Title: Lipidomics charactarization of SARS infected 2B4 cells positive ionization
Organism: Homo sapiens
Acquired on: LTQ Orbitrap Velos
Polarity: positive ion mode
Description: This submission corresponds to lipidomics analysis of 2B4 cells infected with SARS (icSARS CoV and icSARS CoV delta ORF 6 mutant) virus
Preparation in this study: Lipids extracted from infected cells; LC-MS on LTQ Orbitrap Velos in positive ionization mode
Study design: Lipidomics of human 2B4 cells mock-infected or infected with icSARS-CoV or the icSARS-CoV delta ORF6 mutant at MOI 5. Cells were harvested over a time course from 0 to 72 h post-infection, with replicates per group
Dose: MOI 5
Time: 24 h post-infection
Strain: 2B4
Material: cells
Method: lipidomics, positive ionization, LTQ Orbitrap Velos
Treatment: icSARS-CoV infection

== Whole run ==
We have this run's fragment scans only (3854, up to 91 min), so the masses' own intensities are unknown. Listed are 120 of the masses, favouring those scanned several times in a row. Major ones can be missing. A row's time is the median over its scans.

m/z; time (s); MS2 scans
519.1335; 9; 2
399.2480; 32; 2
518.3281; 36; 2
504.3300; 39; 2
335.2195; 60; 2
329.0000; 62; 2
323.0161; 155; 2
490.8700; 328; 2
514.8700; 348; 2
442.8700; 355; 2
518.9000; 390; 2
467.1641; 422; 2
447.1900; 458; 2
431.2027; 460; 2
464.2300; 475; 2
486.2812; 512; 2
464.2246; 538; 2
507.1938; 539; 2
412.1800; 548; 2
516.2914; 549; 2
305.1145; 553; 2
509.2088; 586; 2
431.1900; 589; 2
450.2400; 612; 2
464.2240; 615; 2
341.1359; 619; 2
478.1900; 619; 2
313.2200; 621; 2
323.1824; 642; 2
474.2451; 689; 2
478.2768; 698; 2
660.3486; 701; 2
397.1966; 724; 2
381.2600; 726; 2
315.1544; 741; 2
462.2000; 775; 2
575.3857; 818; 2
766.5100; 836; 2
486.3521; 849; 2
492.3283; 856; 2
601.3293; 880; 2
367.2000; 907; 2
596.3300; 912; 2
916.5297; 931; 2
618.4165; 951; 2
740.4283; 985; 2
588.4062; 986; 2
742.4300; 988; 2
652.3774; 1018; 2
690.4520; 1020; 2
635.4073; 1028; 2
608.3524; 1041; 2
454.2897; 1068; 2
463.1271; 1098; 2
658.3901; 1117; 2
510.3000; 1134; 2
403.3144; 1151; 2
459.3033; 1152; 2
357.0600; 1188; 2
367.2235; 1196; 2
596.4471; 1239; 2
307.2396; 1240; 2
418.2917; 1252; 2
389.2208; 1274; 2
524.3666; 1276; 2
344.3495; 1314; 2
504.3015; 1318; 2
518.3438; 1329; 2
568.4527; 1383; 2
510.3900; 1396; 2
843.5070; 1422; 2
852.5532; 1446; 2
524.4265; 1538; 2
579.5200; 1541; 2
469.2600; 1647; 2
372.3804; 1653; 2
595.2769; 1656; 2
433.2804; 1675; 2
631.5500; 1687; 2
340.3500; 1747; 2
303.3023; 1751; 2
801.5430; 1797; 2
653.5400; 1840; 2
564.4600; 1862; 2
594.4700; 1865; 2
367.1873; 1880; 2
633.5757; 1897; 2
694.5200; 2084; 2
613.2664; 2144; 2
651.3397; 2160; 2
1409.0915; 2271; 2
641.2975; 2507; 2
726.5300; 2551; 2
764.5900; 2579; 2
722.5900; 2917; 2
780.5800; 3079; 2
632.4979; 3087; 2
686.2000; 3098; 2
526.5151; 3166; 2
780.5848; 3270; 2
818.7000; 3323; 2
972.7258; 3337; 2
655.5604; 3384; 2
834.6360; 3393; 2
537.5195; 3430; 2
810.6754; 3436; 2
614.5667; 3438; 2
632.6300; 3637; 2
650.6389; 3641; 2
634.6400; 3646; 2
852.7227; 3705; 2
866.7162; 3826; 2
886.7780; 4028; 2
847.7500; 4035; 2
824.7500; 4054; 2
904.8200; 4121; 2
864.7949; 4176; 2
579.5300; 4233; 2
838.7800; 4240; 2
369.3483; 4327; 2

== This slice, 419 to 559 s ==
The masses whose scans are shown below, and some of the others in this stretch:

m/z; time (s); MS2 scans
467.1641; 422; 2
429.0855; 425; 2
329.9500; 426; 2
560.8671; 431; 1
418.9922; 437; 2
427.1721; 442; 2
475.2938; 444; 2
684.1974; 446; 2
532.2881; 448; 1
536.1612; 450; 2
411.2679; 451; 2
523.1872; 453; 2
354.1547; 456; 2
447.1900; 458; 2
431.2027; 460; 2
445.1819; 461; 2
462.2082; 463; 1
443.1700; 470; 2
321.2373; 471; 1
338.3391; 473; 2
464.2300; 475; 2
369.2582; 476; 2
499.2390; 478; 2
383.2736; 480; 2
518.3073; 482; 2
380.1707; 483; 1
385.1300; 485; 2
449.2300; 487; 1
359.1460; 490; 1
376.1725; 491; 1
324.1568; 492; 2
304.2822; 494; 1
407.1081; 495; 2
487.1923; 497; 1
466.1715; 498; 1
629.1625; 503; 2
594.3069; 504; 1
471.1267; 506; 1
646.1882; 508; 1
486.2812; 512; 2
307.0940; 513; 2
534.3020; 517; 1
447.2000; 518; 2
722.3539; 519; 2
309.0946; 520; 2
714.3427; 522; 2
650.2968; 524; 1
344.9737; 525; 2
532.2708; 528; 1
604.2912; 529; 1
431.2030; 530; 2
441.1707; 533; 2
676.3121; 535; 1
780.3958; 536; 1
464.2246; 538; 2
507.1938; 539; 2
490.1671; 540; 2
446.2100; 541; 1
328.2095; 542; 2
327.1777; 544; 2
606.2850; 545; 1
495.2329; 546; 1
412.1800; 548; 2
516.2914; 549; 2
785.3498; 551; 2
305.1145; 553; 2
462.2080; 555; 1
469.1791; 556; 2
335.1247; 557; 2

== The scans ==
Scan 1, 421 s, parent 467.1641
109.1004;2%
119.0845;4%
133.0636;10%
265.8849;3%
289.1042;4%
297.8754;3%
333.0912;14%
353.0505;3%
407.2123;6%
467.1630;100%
Composition C24H28NaO8+; not identified further. (p = 0.92).
Annotated peaks: 467.1630: C24H28NaO8+ precursor | 333.0912: C15H18NaO7+ | 289.1042: C16H17O5+ | 133.0636: C9H9O+ | 119.0845: C9H11+ | 109.1004: C8H13+

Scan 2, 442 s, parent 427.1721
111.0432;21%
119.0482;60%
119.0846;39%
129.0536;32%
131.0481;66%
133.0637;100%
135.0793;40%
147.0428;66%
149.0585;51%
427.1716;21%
Tentative composition C24H27O7+. This ion alone may not settle the call. (p = 0.61).
Annotated peaks: 427.1716: C24H27O7+ precursor | 149.0585: C9H9O2+ | 147.0428: C9H7O2+ | 135.0793: C9H11O+ | 133.0637: C9H9O+ | 131.0481: C9H7O+ | 129.0536: C6H9O3+ | 119.0846: C9H11+ | 119.0482: C8H7O+ | 111.0432: C6H7O2+

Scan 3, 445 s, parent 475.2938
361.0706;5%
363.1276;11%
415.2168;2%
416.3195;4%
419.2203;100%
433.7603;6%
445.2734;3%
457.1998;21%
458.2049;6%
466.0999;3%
Tentative composition C28H44O4P+. This scan alone may not settle the call. Some main peaks are unassigned, so the spectrum may be mixed.

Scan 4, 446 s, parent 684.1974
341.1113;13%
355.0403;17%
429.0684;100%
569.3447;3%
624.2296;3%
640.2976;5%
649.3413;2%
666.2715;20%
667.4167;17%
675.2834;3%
Likely siloxane background ion. This scan alone may not settle the call. (p = 0.93)

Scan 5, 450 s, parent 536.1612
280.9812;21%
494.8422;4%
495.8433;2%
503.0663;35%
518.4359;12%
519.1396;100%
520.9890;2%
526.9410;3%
Likely siloxane background ion. This scan alone may not settle the call. (p = 0.93)

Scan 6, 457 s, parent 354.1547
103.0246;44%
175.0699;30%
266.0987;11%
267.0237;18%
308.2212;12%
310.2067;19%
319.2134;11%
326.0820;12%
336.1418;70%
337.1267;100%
Unknown.

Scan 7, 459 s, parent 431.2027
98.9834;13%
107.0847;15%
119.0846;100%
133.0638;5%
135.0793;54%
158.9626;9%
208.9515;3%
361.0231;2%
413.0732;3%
Composition C24H31O7+; not identified further. (p = 0.98).
Annotated peaks: 135.0793: C9H11O+ | 133.0638: C9H9O+ | 119.0846: C9H11+ | 107.0847: C8H11+

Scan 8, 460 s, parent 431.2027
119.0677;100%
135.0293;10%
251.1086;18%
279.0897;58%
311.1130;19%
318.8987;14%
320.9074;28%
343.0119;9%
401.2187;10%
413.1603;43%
Composition C24H31O7+; not identified further. This scan alone may not settle the call. Some main peaks are unassigned, so the spectrum may be mixed.

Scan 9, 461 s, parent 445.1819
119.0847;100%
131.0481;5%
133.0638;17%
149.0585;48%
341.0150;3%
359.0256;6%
Composition C24H29O8+; not identified further. (p = 0.99).
Annotated peaks: 149.0585: C9H9O2+ | 133.0638: C9H9O+ | 131.0481: C9H7O+ | 119.0847: C9H11+

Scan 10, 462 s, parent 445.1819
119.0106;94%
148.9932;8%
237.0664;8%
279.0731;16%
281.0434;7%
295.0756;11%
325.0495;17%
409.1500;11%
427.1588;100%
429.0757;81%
Composition C24H29O8+; not identified further. This scan alone may not settle the call. Some main peaks are unassigned, so the spectrum may be mixed.

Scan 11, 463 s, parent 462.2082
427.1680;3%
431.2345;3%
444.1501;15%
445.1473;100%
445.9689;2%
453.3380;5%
Tentative composition C24H32NO8+. This ion alone may not settle the call. Some main peaks are unassigned, so the spectrum may be mixed.

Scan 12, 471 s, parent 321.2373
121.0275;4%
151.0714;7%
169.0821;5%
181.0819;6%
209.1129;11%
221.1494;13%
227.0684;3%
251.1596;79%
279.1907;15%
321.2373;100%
Losses from the precursor: C3H6 to 279.1907. Tentative formulas, best first: C18H34NaO3+, score 0.12.

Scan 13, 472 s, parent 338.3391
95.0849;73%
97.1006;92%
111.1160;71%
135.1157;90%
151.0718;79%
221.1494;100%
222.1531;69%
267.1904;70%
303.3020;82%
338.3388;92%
Composition C22H44NO+; not identified further. (p = 1.00). Likely class: Fatty Acyls.
Annotated peaks: 338.3388: C22H44NO+ precursor | 303.3020: C22H39+ (loss of H2O + NH3) | 135.1157: C10H15+ | 111.1160: C8H15+ | 97.1006: C7H13+ | 95.0849: C7H11+

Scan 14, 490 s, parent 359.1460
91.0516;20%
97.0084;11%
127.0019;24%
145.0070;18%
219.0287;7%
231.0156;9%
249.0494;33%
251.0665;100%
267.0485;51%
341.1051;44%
Tentative composition C20H23O6+. This scan alone may not settle the call. Some main peaks are unassigned, so the spectrum may be mixed.

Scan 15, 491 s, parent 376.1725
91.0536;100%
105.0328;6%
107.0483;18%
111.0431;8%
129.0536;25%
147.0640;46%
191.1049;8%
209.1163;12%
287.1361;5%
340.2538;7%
Likely formula C20H22O6 ([M+NH4]+, ion C20H26NO6+). (p = 0.84).
Structure candidates for C20H22O6 [M+NH4]+, most likely first: OCC(O)C1OC(c2ccccc2)OC2COC(c3ccccc3)OC21, p=0.13 | OC1COC(c2ccccc2)OC1C(O)C1COC(c2ccccc2)O1, p=0.08 | OCC1OC(c2ccccc2)OC2C(CO)OC(c3ccccc3)OC12, p=0.08 | OC(C1COC(c2ccccc2)O1)C(O)C1COC(c2ccccc2)O1, p=0.07 | OC1COC(c2ccccc2)OC(C2COC(c3ccccc3)O2)C1O, p=0.05 | other, p=0.59
Annotated peaks: 209.1163: C12H17O3+ | 191.1049: C12H15O2+ | 147.0640: C6H11O4+ | 129.0536: C6H9O3+ | 111.0431: C6H7O2+ | 107.0483: C7H7O+ | 105.0328: C7H5O+ | 91.0536: C7H7+

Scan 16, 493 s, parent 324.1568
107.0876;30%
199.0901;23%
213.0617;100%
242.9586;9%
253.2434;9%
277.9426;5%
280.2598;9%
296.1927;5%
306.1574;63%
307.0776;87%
Tentative composition C20H22NO3+. This scan alone may not settle the call. Some main peaks are unassigned, so the spectrum may be mixed.

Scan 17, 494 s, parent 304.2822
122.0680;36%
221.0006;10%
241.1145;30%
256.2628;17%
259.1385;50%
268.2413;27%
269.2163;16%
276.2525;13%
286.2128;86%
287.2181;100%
Tentative composition C17H38NO3+. Some main peaks are unassigned, so the spectrum may be mixed.

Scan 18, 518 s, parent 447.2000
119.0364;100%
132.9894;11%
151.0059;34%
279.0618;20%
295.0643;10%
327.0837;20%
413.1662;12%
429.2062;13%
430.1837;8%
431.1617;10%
Composition C24H31O8+; not identified further. This scan alone may not settle the call. Some main peaks are unassigned, so the spectrum may be mixed.

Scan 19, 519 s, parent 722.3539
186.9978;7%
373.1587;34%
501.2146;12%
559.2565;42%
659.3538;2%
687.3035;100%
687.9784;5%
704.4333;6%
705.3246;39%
Tentative composition C33H56NO16+. This scan alone may not settle the call.

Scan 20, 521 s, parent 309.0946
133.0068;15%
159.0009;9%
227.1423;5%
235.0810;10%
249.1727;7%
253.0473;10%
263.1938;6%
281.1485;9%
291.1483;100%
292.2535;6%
Tentative composition C15H17O7+. This scan alone may not settle the call. Some main peaks are unassigned, so the spectrum may be mixed.

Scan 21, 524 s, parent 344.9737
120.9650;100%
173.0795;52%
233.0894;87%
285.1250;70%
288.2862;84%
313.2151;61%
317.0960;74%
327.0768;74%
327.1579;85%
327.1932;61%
No confident match or formula.

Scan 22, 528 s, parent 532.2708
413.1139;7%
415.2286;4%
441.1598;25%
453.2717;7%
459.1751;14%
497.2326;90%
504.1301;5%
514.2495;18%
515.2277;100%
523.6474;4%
Tentative composition C25H42NO11+. This ion alone may not settle the call. Some main peaks are unassigned, so the spectrum may be mixed.

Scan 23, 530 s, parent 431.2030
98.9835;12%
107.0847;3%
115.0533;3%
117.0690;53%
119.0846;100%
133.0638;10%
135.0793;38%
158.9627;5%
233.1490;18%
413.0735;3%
Tentative composition C24H31O7+. (p = 0.63).
Annotated peaks: 135.0793: C9H11O+ | 133.0638: C9H9O+ | 119.0846: C9H11+ | 117.0690: C9H9+

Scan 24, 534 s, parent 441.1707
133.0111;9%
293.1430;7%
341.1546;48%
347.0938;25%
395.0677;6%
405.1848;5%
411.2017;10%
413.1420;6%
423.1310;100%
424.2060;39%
Tentative composition C21H29O10+. This scan alone may not settle the call. Some main peaks are unassigned, so the spectrum may be mixed.

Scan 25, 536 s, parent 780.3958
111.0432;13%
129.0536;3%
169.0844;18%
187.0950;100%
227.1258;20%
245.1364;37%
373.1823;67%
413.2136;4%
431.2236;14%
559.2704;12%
Likely formula C36H58O17 ([M+NH4]+, ion C36H62NO17+). (p = 0.75).
Annotated peaks: 559.2704: C27H43O12+ | 431.2236: C21H35O9+ | 373.1823: C18H29O8+ | 245.1364: C12H21O5+ | 227.1258: C12H19O4+ | 187.0950: C9H15O4+ | 169.0844: C9H13O3+ | 111.0432: C6H7O2+

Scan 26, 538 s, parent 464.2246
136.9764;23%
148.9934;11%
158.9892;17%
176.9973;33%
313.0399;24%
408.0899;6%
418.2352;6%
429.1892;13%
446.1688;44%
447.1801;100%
Tentative composition C24H34NO8+. This scan alone may not settle the call. Some main peaks are unassigned, so the spectrum may be mixed.

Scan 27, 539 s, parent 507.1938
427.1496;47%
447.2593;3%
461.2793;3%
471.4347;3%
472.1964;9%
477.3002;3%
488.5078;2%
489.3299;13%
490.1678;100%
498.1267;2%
Losses from the precursor: NH3 to 490.1678.

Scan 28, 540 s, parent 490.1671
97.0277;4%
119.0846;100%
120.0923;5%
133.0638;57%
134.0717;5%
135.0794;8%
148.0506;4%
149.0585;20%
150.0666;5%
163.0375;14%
Formula only (level 4): ion C24H28NO10+; adduct uncertain.
Annotated peaks: 163.0375: C9H7O3+ | 149.0585: C9H9O2+ | 135.0794: C9H11O+ | 133.0638: C9H9O+ | 119.0846: C9H11+

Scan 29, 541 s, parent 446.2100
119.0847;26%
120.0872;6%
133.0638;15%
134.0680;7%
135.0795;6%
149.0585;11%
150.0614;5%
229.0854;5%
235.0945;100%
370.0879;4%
By mass alone: 135.0795 C9H11O+, 119.0847 C9H11+.

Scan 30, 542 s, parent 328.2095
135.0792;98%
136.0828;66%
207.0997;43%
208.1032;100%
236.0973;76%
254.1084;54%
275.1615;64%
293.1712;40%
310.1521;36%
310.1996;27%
Tentative composition C17H30NO5+.

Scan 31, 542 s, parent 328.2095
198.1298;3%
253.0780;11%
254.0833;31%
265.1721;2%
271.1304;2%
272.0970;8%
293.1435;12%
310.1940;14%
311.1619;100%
Tentative composition C17H30NO5+. This scan alone may not settle the call. Some main peaks are unassigned, so the spectrum may be mixed.

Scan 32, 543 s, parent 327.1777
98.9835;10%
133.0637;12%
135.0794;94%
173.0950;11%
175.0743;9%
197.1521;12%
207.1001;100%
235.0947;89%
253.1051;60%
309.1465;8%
Likely formula C17H26O6 ([M+H]+, ion C17H27O6+). This scan alone may not settle the call. (p = 0.79).
Annotated peaks: 253.1051: C13H17O5+ (loss of C4H10O) | 207.1001: C12H15O3+ | 197.1521: C12H21O2+ | 175.0743: C11H11O2+ | 173.0950: C12H13O+ | 135.0794: C9H11O+ | 133.0637: C9H9O+

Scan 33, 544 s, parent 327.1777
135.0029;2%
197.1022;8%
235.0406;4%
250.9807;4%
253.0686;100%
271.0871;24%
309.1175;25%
Tentative composition C17H27O6+. This scan alone may not settle the call. Some main peaks are unassigned, so the spectrum may be mixed.

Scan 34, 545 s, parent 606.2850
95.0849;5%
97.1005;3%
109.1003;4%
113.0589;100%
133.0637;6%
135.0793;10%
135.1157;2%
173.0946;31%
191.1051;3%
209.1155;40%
Likely formula C31H40O11 ([M+NH4]+, ion C31H44NO11+). (p = 0.80). Likely class: Benzene and substituted derivatives.
Annotated peaks: 209.1155: C12H17O3+ | 173.0946: C12H13O+ | 135.0793: C9H11O+ | 133.0637: C9H9O+ | 113.0589: C6H9O2+ | 95.0849: C7H11+

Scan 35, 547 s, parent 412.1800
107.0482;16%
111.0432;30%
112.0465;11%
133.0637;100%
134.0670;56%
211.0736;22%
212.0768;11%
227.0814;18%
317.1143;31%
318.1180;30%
By mass alone: 111.0432 C6H7O2+, 107.0482 C7H7O+.

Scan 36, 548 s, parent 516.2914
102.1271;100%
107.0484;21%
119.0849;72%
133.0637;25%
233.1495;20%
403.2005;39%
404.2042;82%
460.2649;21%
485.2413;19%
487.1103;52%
By mass alone: 119.0849 C9H11+, 107.0484 C7H7O+, 102.1271 C6H16N+.

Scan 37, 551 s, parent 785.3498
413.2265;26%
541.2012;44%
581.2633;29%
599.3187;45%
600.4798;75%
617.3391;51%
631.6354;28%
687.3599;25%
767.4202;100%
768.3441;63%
Composition C36H58NaO17+; not identified further. This scan alone may not settle the call.

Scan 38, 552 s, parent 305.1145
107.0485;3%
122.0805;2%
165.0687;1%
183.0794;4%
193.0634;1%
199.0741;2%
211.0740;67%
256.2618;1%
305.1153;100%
Composition C20H17O3+; not identified further. (p = 1.00).
Annotated peaks: 305.1153: C20H17O3+ precursor | 211.0740: C14H11O2+ (loss of C6H6O) | 183.0794: C13H11O+

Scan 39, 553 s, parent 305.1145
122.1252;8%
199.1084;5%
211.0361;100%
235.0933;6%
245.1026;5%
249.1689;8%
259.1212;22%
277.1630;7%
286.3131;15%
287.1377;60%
Composition C20H17O3+; not identified further. This scan alone may not settle the call. Some main peaks are unassigned, so the spectrum may be mixed.

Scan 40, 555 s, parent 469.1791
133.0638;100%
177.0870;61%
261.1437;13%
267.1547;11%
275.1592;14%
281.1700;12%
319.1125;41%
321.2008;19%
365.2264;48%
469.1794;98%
Tentative composition C24H30NaO8+. This scan alone may not settle the call. (p = 0.78).
Annotated peaks: 469.1794: C24H30NaO8+ precursor | 319.1125: C15H20NaO6+ | 275.1592: C15H24NaO3+ | 267.1547: C13H24NaO4+ | 261.1437: C14H22NaO3+ | 177.0870: C9H14NaO2+ | 133.0638: C9H9O+

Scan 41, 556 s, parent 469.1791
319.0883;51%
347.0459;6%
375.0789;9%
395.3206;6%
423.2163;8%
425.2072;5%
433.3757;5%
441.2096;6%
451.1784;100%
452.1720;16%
Tentative composition C24H30NaO8+. This scan alone may not settle the call.

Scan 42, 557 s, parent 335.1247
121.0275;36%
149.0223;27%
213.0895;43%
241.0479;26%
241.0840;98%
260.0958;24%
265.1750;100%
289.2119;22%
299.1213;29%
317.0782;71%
Tentative composition C21H19O4+.

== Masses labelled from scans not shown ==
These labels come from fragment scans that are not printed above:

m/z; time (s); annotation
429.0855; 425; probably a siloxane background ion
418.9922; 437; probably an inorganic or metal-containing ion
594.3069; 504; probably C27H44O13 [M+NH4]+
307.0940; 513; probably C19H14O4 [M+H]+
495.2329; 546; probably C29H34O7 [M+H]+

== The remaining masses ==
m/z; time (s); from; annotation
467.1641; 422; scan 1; C24H28NaO8+
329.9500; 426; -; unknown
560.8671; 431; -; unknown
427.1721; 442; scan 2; tentatively C24H27O7+
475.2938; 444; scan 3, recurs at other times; tentatively C28H44O4P+ (the spectrum may be mixed) (perhaps background, or a peak's tail)
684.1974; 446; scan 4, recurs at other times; probably a siloxane background ion (perhaps background, or a peak's tail)
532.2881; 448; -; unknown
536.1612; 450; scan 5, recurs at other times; probably a siloxane background ion (perhaps background, or a peak's tail)
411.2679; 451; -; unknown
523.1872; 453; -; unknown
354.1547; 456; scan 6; unknown
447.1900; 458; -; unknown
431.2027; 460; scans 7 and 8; C24H31O7+
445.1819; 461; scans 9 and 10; C24H29O8+
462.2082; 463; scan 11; tentatively C24H32NO8+ (the spectrum may be mixed)
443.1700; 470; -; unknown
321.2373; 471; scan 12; unknown
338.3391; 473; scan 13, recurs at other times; C22H44NO+ (perhaps background, or a peak's tail)
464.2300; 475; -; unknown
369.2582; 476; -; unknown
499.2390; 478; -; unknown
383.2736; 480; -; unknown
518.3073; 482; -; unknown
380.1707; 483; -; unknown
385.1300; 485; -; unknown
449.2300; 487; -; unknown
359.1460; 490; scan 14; tentatively C20H23O6+ (the spectrum may be mixed)
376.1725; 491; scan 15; probably C20H22O6 [M+NH4]+
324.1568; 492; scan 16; tentatively C20H22NO3+ (the spectrum may be mixed)
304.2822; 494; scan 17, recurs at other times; tentatively C17H38NO3+ (the spectrum may be mixed) (perhaps background, or a peak's tail)
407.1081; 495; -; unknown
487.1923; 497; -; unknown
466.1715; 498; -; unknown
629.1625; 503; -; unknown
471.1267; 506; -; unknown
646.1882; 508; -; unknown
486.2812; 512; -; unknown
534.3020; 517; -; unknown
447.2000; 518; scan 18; probably C24H31O8+ (the spectrum may be mixed)
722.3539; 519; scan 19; tentatively C33H56NO16+
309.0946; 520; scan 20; tentatively C15H17O7+ (the spectrum may be mixed)
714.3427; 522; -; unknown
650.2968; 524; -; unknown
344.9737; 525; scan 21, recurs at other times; unknown (perhaps background, or a peak's tail)
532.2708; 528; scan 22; tentatively C25H42NO11+ (the spectrum may be mixed)
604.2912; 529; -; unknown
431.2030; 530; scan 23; tentatively C24H31O7+
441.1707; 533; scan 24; tentatively C21H29O10+ (the spectrum may be mixed)
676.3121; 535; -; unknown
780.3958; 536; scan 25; probably C36H58O17 [M+NH4]+
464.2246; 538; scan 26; tentatively C24H34NO8+ (the spectrum may be mixed)
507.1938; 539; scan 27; unknown
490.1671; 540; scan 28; C24H28NO10+
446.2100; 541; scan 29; unknown
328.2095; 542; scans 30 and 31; tentatively C17H30NO5+
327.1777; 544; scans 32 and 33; probably C17H26O6 [M+H]+
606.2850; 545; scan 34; probably C31H40O11 [M+NH4]+
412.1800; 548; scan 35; unknown
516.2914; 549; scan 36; unknown
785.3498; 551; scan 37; probably C36H58NaO17+
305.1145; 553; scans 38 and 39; C20H17O3+
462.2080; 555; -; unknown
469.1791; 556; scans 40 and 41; tentatively C24H30NaO8+
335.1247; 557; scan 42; tentatively C21H19O4+